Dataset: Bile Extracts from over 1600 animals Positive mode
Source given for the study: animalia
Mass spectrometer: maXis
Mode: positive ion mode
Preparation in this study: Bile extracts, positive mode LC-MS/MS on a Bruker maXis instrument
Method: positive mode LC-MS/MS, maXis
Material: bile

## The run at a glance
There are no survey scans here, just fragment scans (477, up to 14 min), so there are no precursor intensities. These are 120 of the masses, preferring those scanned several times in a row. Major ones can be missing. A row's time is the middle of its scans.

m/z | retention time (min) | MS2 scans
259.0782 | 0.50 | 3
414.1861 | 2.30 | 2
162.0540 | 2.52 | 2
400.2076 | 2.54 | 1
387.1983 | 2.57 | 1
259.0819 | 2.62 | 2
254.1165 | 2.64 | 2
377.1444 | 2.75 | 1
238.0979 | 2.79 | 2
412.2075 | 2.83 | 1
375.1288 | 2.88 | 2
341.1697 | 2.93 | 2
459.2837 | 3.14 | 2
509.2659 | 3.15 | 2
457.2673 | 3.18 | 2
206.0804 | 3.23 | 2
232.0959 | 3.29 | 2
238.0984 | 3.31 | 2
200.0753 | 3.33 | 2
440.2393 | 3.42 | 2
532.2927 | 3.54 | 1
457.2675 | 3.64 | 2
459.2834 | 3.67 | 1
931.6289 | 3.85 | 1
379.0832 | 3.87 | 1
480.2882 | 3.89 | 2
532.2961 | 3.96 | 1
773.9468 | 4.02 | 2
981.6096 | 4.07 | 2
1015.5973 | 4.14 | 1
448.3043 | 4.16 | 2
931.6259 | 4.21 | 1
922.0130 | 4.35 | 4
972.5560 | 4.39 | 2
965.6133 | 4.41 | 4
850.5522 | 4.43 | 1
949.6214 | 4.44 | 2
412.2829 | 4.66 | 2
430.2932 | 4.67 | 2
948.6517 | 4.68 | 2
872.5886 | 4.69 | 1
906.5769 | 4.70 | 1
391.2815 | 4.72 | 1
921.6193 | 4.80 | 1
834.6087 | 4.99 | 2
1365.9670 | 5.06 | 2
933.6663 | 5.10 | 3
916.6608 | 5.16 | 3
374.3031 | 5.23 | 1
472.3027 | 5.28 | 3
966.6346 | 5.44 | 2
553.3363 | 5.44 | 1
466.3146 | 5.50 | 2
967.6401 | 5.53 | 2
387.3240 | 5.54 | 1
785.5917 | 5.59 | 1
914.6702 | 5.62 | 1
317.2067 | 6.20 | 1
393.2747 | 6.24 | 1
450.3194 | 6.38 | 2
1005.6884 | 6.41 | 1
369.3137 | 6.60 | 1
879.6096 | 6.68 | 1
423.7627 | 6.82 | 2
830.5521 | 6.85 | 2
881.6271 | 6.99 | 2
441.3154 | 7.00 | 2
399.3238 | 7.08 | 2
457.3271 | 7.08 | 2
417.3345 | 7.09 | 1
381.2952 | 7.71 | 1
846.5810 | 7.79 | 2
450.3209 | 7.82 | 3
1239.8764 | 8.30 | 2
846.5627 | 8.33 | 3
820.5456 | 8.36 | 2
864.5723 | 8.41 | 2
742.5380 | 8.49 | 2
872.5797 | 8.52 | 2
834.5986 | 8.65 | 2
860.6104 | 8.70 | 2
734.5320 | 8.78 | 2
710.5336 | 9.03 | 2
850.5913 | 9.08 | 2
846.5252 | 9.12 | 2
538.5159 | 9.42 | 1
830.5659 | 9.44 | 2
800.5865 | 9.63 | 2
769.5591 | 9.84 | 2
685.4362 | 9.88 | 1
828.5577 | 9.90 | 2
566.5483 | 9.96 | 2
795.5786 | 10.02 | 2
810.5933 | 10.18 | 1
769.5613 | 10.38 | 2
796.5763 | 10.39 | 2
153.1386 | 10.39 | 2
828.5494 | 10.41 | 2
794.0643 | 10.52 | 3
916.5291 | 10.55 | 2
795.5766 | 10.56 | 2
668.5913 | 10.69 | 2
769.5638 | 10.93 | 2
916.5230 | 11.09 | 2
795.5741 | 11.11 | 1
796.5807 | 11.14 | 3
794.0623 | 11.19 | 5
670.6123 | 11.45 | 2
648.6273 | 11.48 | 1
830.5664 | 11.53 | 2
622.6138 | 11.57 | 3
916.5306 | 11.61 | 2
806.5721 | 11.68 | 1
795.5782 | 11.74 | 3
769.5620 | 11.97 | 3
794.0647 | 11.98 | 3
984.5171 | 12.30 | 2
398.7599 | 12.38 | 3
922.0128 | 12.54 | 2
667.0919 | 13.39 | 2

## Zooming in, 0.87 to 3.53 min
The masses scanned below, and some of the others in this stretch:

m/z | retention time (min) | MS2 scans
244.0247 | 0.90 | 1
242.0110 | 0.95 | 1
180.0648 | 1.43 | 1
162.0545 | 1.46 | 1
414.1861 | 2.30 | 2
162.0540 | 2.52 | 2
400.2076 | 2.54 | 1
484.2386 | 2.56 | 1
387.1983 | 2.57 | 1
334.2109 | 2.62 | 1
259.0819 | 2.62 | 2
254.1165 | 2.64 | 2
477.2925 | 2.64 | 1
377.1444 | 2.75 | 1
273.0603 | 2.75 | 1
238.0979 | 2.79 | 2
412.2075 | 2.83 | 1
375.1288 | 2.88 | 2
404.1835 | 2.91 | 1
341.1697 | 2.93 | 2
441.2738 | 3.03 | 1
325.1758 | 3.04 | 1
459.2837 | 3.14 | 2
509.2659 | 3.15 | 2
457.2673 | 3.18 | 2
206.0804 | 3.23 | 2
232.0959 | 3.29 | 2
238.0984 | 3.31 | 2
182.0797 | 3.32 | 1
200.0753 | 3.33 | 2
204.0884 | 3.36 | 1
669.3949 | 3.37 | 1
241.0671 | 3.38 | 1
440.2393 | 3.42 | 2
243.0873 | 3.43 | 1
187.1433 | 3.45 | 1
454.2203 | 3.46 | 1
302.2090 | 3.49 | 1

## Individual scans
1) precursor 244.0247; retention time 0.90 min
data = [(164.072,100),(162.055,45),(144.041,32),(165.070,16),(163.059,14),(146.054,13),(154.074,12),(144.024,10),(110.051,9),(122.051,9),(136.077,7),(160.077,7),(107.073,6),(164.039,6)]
C9H10NO5S+; most likely C9H9NO5S as [M+H]+. No structure assigned. (p = 0.91).
Chance of each structure for C9H9NO5S [M+H]+:
O=C1CCc2cc(OS(=O)(=O)O)ccc2N1 (in silico) (0.09)
1-methyl-5,6-dioxo-2,3-dihydroindole-2-sulfonic acid, CN1C2=CC(=O)C(=O)C=C2CC1S(=O)(=O)O (0.08)
O=C1CCc2cccc(OS(=O)(=O)O)c2N1 (in silico) (0.03)
something else (0.80)
Peak assignments:
m/z 164.072 C9H10NO2+ loss of SO3
m/z 162.055 C9H8NO2+ loss of H2O3S
m/z 136.077 C8H10NO+

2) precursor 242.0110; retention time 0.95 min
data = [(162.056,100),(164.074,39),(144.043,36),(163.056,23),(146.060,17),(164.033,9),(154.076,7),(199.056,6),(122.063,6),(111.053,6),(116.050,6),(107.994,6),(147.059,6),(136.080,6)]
C9H8NO5S+; most likely C9H7NO5S as [M+H]+. No structure assigned. (p = 0.93).
Chance of each structure for C9H7NO5S [M+H]+:
2,8-Quinolinediol 2-sulfate, O=S(=O)(O)Oc1ccc2cccc(O)c2n1 (0.10)
O=S(=O)(O)Oc1cc(O)c2ccccc2n1 (in silico) (0.03)
something else (0.87)
Peak assignments:
m/z 164.033 C8H6NO3+ loss of CH2O2S
m/z 162.056 C9H8NO2+ loss of SO3
m/z 146.060 C9H8NO+ loss of O4S
m/z 144.043 C9H6NO+ loss of H2O4S
m/z 116.050 C8H6N+

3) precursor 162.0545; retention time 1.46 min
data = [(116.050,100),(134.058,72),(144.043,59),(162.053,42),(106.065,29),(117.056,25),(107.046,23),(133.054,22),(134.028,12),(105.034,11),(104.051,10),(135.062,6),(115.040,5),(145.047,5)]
[M+H]+ of C9H7NO2, probably 2,4-Quinolinediol, Oc1cc(O)c2ccccc2n1. This scan alone may not settle the call. (p = 0.73).
Chance of each structure for C9H7NO2 [M+H]+:
2,4-Quinolinediol, Oc1cc(O)c2ccccc2n1 (0.73)
something else (0.27)
Peak assignments:
m/z 162.053 C9H8NO2+ (precursor)
m/z 144.043 C9H6NO+ loss of H2O
m/z 116.050 C8H6N+ loss of CH2O2
m/z 106.065 C7H8N+ loss of C2O2
m/z 105.034 C7H5O+ loss of C2H3NO
m/z 104.051 C7H6N+ loss of C2H2O2

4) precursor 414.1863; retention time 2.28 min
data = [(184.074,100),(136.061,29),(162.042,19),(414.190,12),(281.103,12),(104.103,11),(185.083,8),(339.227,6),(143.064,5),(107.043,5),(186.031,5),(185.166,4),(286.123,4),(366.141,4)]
Tentatively the lipid LPC 8:1;O2 (C16H32NO9P, [M+H]+). This scan alone may not settle the call. (p = 0.75).
Peak assignments:
m/z 414.190 C16H33NO9P+ (precursor)
m/z 281.103 C14H17O6+
m/z 186.031 C7H9NO3P+
m/z 136.061 C4H10NO4+

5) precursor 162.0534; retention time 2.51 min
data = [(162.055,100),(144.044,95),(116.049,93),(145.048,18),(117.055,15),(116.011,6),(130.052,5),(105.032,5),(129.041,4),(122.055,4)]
C9H8NO2+; most likely C9H7NO2 as [M+H]+. No structure assigned. (p = 0.96).
Chance of each structure for C9H7NO2 [M+H]+:
2,4-Quinolinediol, Oc1cc(O)c2ccccc2n1 (0.21)
2,8-Quinolinediol, O=c1ccc2cccc(O)c2[nH]1 (0.06)
quinoline-2,6-diol, Oc1ccc2nc(O)ccc2c1 (0.04)
7-hydroxy-1H-quinolin-2-one, O=c1ccc2ccc(O)cc2[nH]1 (0.04)
something else (0.65)
Peak assignments:
m/z 162.055 C9H8NO2+ (precursor)
m/z 144.044 C9H6NO+ loss of H2O
m/z 116.049 C8H6N+ loss of CH2O2
m/z 105.032 C7H5O+ loss of C2H3NO

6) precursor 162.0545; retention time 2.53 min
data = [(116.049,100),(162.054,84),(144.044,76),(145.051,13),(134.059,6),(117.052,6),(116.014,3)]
C9H8NO2+; most likely C9H7NO2 as [M+H]+. No structure assigned. (p = 0.96).
Chance of each structure for C9H7NO2 [M+H]+:
2,4-Quinolinediol, Oc1cc(O)c2ccccc2n1 (0.21)
2,8-Quinolinediol, O=c1ccc2cccc(O)c2[nH]1 (0.06)
quinoline-2,6-diol, Oc1ccc2nc(O)ccc2c1 (0.04)
7-hydroxy-1H-quinolin-2-one, O=c1ccc2ccc(O)cc2[nH]1 (0.04)
something else (0.65)
Peak assignments:
m/z 162.054 C9H8NO2+ (precursor)
m/z 144.044 C9H6NO+ loss of H2O
m/z 134.059 C8H8NO+ loss of CO
m/z 116.049 C8H6N+ loss of CH2O2

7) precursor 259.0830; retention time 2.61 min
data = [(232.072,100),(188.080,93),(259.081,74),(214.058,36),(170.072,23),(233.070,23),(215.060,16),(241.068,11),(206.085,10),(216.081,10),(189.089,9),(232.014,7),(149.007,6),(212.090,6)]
C12H11N4O3+; most likely C12H10N4O3 as [M+H]+. No structure assigned. (p = 0.91). Class: Pteridines and derivatives. This scan alone may not settle the call.
Chance of each structure for C12H10N4O3 [M+H]+:
8-methoxy-7-methyl-1H-benzo[g]pteridine-2,4-dione, COc1cc2nc3[nH]c(=O)[nH]c(=O)c3nc2cc1C (0.09)
11-hydroxylumichrome, Cc1cc2nc3[nH]c(=O)[nH]c(=O)c3nc2cc1CO (0.06)
something else (0.85)
Peak assignments:
m/z 259.081 C12H11N4O3+ (precursor)
m/z 232.072 C11H10N3O3+ loss of HCN
m/z 188.080 C10H10N3O+ loss of C2HNO2
m/z 170.072 C10H8N3+ loss of C2H3NO3

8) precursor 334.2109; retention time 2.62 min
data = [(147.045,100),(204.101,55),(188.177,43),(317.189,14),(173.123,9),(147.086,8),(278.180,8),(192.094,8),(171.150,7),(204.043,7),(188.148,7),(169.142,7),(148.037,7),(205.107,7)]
C18H28N3O3+; most likely C18H27N3O3 as [M+H]+. No structure assigned. (p = 0.95).
Chance of each structure for C18H27N3O3 [M+H]+:
CC(=O)NCCCNCCCCNC(=O)C=Cc1ccc(O)cc1 (in silico) (0.13)
something else (0.87)
Peak assignments:
m/z 204.101 C12H14NO2+
m/z 171.150 C9H19N2O+
m/z 147.045 C9H7O2+

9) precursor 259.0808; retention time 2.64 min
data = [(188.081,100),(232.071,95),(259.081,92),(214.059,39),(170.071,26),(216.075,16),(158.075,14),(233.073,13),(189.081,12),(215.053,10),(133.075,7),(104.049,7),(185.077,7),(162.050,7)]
C12H11N4O3+; most likely C12H10N4O3 as [M+H]+. No structure assigned. (p = 0.92). Class: Pteridines and derivatives.
Chance of each structure for C12H10N4O3 [M+H]+:
11-hydroxylumichrome, Cc1cc2nc3[nH]c(=O)[nH]c(=O)c3nc2cc1CO (0.30)
8-(hydroxymethyl)-7-methyl-1H-benzo[g]pteridine-2,4-dione, Cc1cc2nc3c(=O)[nH]c(=O)nc-3[nH]c2cc1CO (in silico) (0.06)
something else (0.64)
Peak assignments:
m/z 259.081 C12H11N4O3+ (precursor)
m/z 232.071 C11H10N3O3+ loss of HCN
m/z 216.075 C11H10N3O2+ loss of HNCO
m/z 214.059 C11H8N3O2+ loss of CH3NO
m/z 188.081 C10H10N3O+ loss of C2HNO2
m/z 170.071 C10H8N3+ loss of C2H3NO3
m/z 133.075 C8H9N2+
m/z 104.049 C7H6N+

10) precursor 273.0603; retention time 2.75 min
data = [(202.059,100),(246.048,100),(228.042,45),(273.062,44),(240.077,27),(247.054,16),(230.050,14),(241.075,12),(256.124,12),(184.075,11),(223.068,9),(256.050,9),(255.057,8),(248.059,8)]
C12H9N4O4+; most likely C12H8N4O4 as [M+H]+. No structure assigned. (p = 0.90). Class: Pteridines and derivatives. This scan alone may not settle the call.
Chance of each structure for C12H8N4O4 [M+H]+:
10-methyl-2,4-dioxobenzo[g]pteridine-7-carboxylic acid, Cn1c2nc(=O)[nH]c(=O)c-2nc2cc(C(=O)O)ccc21 (0.20)
7-methyl-2,4-dioxo-1H-benzo[g]pteridine-8-carboxylic acid, Cc1cc2nc3c(=O)[nH]c(=O)[nH]c3nc2cc1C(=O)O (0.15)
8-methyl-2,4-dioxo-1H-benzo[g]pteridine-7-carboxylic acid, Cc1cc2nc3[nH]c(=O)[nH]c(=O)c3nc2cc1C(=O)O (0.09)
4-(2,6-dioxo-3,5-dihydropurin-8-yl)benzoic acid, O=C1NC(=O)C2N=C(c3ccc(C(=O)O)cc3)N=C2N1 (0.04)
something else (0.52)
Peak assignments:
m/z 273.062 C12H9N4O4+ (precursor)
m/z 246.048 C11H8N3O4+ loss of HCN
m/z 228.042 C11H6N3O3+ loss of CH3NO
m/z 202.059 C10H8N3O2+ loss of C2HNO2

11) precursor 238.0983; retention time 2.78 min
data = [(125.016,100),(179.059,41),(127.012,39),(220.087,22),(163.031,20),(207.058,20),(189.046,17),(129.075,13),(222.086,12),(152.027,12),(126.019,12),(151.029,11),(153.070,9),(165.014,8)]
[M+H]+ of C13H16ClNO; best candidate, uncertain: Ketamine, CNC1(c2ccccc2Cl)CCCCC1=O. (p = 0.61). Class: Benzene and substituted derivatives. This scan alone may not settle the call.
Chance of each structure for C13H16ClNO [M+H]+:
Ketamine, CNC1(c2ccccc2Cl)CCCCC1=O (0.61)
1-(2-chlorophenyl)-2-methyliminocyclohexan-1-ol, CN=C1CCCCC1(O)c1ccccc1Cl (0.15)
2-(2-chlorophenyl)-3-(methylamino)cyclohexan-1-one, CNC1CCCC(=O)C1c1ccccc1Cl (0.04)
something else (0.20)
Peak assignments:
m/z 220.087 C13H15ClN+ loss of H2O
m/z 207.058 C12H12ClO+ loss of CH5N
m/z 189.046 C12H10Cl+
m/z 163.031 C10H8Cl+ loss of C3H9NO
m/z 152.027 C8H7ClN+ loss of C5H10O
m/z 125.016 C7H6Cl+

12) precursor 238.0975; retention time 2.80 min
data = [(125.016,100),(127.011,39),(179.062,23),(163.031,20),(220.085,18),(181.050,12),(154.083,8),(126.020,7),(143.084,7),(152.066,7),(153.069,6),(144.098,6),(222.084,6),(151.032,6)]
Ion formula C13H17ClNO+; adduct and structure open. (p = 0.98). Class: Benzene and substituted derivatives.
Peak assignments:
m/z 179.062 C11H12Cl+ loss of C2H5NO
m/z 163.031 C10H8Cl+ loss of C3H9NO
m/z 151.032 C9H8Cl+ loss of C4H9NO
m/z 143.084 C11H11+ loss of C2H6ClNO
m/z 125.016 C7H6Cl+

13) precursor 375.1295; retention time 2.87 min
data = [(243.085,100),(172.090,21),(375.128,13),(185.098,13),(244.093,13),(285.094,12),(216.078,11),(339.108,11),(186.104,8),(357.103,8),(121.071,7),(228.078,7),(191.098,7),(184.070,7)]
C17H19N4O6+; most likely C17H18N4O6 as [M+H]+. No structure assigned. This scan alone may not settle the call. (p = 0.73).
Chance of each structure for C17H18N4O6 [M+H]+:
1-(a-ribofuranosyl)-lumichrome, Cc1cc2nc3c(=O)[nH]c(=O)n(C4OC(CO)C(O)C4O)c3nc2cc1C (0.17)
Cc1cc2nc3c(=O)[nH]c(=O)nc-3n(C3OC(CO)C(O)C3O)c2cc1C (0.04)
Vitamin B2 aldehyde, Cc1cc2nc3c(=O)[nH]c(=O)nc-3n(CC(O)C(O)C(O)C=O)c2cc1C (0.04)
Cc1cc2nc3c(=O)n(C4OC(CO)C(O)C4O)c(=O)nc-3[nH]c2cc1C (in silico) (0.03)
Cc1cc2nc3c(=O)[nH]c(=O)nc-3n(CC3OC(O)C(O)C3O)c2cc1C (0.03)
something else (0.69)
Peak assignments:
m/z 375.128 C17H19N4O6+ (precursor)
m/z 339.108 C17H15N4O4+ loss of 2 H2O
m/z 244.093 C9H14N3O5+

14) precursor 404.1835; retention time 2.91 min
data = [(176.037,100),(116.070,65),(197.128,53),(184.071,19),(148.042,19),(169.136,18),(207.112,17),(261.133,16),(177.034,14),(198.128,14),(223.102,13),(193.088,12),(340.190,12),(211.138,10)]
Low-mass fragments fit 116.070 C5H10NO2+.

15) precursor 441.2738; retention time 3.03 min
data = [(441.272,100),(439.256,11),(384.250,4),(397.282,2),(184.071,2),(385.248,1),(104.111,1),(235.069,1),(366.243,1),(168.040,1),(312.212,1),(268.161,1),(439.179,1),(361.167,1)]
Mass differences fit CO2 to 397.282.

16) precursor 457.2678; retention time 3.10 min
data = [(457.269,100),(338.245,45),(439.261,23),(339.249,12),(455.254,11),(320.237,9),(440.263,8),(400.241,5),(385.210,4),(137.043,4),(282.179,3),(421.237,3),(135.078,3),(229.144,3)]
Formula candidates: C26H37N2O5+, score 0.67. Top candidate: [M+H]+ of C26H36N2O5. Assuming C26H37N2O5+: assigned ions: 439.261 C26H35N2O4+, 385.210 C22H29N2O4+, 338.245 C23H32NO+, 320.237 C23H30N+, 229.144 C12H21O4+, 137.043 C4H9O5+. Mass differences fit H2O to 439.261.

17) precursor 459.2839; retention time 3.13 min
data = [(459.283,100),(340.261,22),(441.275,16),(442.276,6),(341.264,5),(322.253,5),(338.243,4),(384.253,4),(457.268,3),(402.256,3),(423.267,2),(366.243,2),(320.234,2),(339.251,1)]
Mass differences fit H2O to 441.275, 2 H2O to 423.267, C2H5NO2 to 384.253.

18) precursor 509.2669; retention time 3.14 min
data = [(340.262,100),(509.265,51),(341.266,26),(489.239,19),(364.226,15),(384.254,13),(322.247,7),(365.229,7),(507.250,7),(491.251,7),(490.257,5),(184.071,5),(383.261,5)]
Formula candidates: C26H41N2O6S+, score 0.37.

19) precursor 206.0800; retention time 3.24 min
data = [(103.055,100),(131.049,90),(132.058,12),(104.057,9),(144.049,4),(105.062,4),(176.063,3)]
Ion formula C11H12NO3+; adduct and structure open. (p = 0.92).
Peak assignments:
m/z 131.049 C9H7O+ loss of C2H5NO2
m/z 103.055 C8H7+

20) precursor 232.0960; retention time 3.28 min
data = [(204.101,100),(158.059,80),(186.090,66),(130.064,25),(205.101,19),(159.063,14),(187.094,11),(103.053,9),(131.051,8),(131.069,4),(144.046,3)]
C13H14NO3+; most likely C13H13NO3 as [M+H]+. No structure assigned. (p = 0.94). Class: Quinolines and derivatives.
Peak assignments:
m/z 204.101 C12H14NO2+ loss of CO
m/z 186.090 C12H12NO+ loss of CH2O2
m/z 158.059 C10H8NO+ loss of C3H6O2
m/z 130.064 C9H8N+
m/z 103.053 C8H7+

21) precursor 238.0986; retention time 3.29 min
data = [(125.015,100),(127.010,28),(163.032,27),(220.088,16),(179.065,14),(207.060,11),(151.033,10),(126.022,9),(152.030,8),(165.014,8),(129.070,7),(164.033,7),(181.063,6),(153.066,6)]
[M+H]+ of C13H16ClNO; best candidate, uncertain: Ketamine, CNC1(c2ccccc2Cl)CCCCC1=O. This scan alone may not settle the call. (p = 0.54).
Chance of each structure for C13H16ClNO [M+H]+:
Ketamine, CNC1(c2ccccc2Cl)CCCCC1=O (0.54)
something else (0.46)
Peak assignments:
m/z 220.088 C13H15ClN+ loss of H2O
m/z 163.032 C10H8Cl+ loss of C3H9NO
m/z 129.070 C10H9+
m/z 125.015 C7H6Cl+

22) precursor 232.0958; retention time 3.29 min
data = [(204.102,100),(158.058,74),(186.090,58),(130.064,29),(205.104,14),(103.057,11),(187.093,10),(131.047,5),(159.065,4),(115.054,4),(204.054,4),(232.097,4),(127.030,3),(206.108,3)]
C13H14NO3+; most likely C13H13NO3 as [M+H]+. No structure assigned. (p = 0.94). Class: Quinolines and derivatives.
Peak assignments:
m/z 232.097 C13H14NO3+ (precursor)
m/z 204.102 C12H14NO2+ loss of CO
m/z 186.090 C12H12NO+ loss of CH2O2
m/z 158.058 C10H8NO+ loss of C3H6O2
m/z 130.064 C9H8N+
m/z 115.054 C9H7+

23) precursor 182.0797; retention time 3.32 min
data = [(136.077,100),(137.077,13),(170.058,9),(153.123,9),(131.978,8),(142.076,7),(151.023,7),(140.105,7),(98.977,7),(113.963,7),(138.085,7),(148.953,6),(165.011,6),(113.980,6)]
C9H12NO3+; most likely C9H11NO3 as [M+H]+. No structure assigned. (p = 0.90).
Peak assignments:
m/z 136.077 C8H10NO+ loss of CH2O2

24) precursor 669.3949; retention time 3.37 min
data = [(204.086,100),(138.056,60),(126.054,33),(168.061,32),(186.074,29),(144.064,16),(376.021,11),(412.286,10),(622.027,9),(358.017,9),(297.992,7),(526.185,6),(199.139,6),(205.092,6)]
Tentative composition C34H57N2O11+. (p = 0.65).
Chance of each structure for C34H56N2O11 [M+H]+:
CC(=O)NC1C(OC2CCC3(C)C(C2)CC(O)C2C3CC(O)C3(C)C(C(C)CCC(=O)NCC(=O)O)CCC23)OC(CO)C(O)C1O (0.15)
something else (0.85)
Peak assignments:
m/z 204.086 C8H14NO5+
m/z 186.074 C8H12NO4+
m/z 144.064 C6H10NO3+
m/z 138.056 C7H8NO2+
m/z 126.054 C6H8NO2+

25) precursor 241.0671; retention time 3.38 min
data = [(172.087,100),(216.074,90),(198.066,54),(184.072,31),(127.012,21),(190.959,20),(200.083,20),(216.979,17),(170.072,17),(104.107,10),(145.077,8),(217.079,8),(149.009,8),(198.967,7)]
Unknown.

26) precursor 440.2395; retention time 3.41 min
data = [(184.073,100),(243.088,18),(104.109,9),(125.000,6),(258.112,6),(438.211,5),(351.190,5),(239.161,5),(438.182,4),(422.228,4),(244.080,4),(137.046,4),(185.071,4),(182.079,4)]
Unassigned.

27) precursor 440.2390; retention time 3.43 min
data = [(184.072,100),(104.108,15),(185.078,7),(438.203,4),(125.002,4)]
Tentative composition C19H39NO8P+. (p = 0.61). Class: Glycerophospholipids.
Chance of each structure:
CCCCCC(=O)OC(COC(=O)CCCC)COP(=O)(O)OCC[N+](C)(C)C as [M]+ (0.08)
CCCCCC(=O)OCC(COP(=O)([O-])OCC[N+](C)(C)C)OC(=O)CCCC as [M+H]+ (in silico) (0.04)
something else (0.88)
Peak assignments:
m/z 104.108 C5H14NO+

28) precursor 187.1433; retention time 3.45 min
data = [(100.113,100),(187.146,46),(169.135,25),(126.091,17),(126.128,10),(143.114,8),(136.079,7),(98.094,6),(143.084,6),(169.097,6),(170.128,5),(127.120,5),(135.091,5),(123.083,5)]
C9H19N2O2+; most likely C9H18N2O2 as [M+H]+. No structure assigned. (p = 0.81).
Peak assignments:
m/z 135.091 C8H11N2+
m/z 126.128 C8H16N+ loss of CH3NO2
m/z 126.091 C7H12NO+ loss of C2H7NO
m/z 100.113 C6H14N+ loss of C3H5NO2

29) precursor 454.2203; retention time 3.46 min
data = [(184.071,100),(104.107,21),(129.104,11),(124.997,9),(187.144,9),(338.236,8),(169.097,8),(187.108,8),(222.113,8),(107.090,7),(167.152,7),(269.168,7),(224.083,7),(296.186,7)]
Low-mass fragments fit 104.107 C5H14NO+. Often a marker: 104.107 (choline); isomers are possible.

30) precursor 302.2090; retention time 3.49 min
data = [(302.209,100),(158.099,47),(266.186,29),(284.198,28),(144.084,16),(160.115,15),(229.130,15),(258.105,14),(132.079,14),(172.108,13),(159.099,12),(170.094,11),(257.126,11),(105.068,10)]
Tentative composition C14H28N3O4+. This scan alone may not settle the call.

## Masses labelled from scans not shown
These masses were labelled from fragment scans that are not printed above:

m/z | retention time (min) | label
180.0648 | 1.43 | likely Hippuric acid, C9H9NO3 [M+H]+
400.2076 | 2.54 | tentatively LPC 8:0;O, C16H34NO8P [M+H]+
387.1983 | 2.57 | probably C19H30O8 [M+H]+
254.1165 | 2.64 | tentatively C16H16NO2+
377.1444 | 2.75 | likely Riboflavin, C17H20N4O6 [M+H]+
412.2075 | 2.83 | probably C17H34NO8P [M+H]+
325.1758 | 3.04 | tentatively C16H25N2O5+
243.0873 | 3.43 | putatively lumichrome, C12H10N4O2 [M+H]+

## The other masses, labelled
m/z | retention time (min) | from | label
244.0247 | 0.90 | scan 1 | probably C9H9NO5S [M+H]+
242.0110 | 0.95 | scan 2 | probably C9H7NO5S [M+H]+
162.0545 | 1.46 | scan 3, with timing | likely 2,4-Quinolinediol, C9H7NO2 [M+H]+, though it may just be [M+H-H2O]+ of the molecule that gives 180.0648 (likely Hippuric acid)
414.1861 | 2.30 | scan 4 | tentatively LPC 8:1;O2, C16H32NO9P [M+H]+
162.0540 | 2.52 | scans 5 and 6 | probably C9H7NO2 [M+H]+
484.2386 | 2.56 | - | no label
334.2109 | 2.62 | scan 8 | probably C18H27N3O3 [M+H]+
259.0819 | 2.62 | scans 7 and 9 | probably C12H10N4O3 [M+H]+
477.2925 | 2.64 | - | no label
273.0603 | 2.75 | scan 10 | probably C12H8N4O4 [M+H]+
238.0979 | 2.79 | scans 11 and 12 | tentatively Ketamine, C13H16ClNO [M+H]+
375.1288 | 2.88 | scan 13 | probably C17H18N4O6 [M+H]+
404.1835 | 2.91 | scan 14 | no label
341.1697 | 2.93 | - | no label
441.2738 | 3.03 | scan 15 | no label
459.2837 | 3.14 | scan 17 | no label
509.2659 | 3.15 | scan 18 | no label
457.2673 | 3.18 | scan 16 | no label
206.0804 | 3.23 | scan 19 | C11H12NO3+
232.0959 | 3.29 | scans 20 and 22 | probably C13H13NO3 [M+H]+
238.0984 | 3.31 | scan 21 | tentatively Ketamine, C13H16ClNO [M+H]+
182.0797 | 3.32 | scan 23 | probably C9H11NO3 [M+H]+
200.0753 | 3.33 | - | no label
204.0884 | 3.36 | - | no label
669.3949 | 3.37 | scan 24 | tentatively C34H57N2O11+
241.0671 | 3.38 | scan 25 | no label
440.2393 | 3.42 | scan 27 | tentatively C19H39NO8P+
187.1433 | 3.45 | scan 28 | probably C9H18N2O2 [M+H]+
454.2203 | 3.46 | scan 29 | no label
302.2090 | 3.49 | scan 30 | tentatively C14H28N3O4+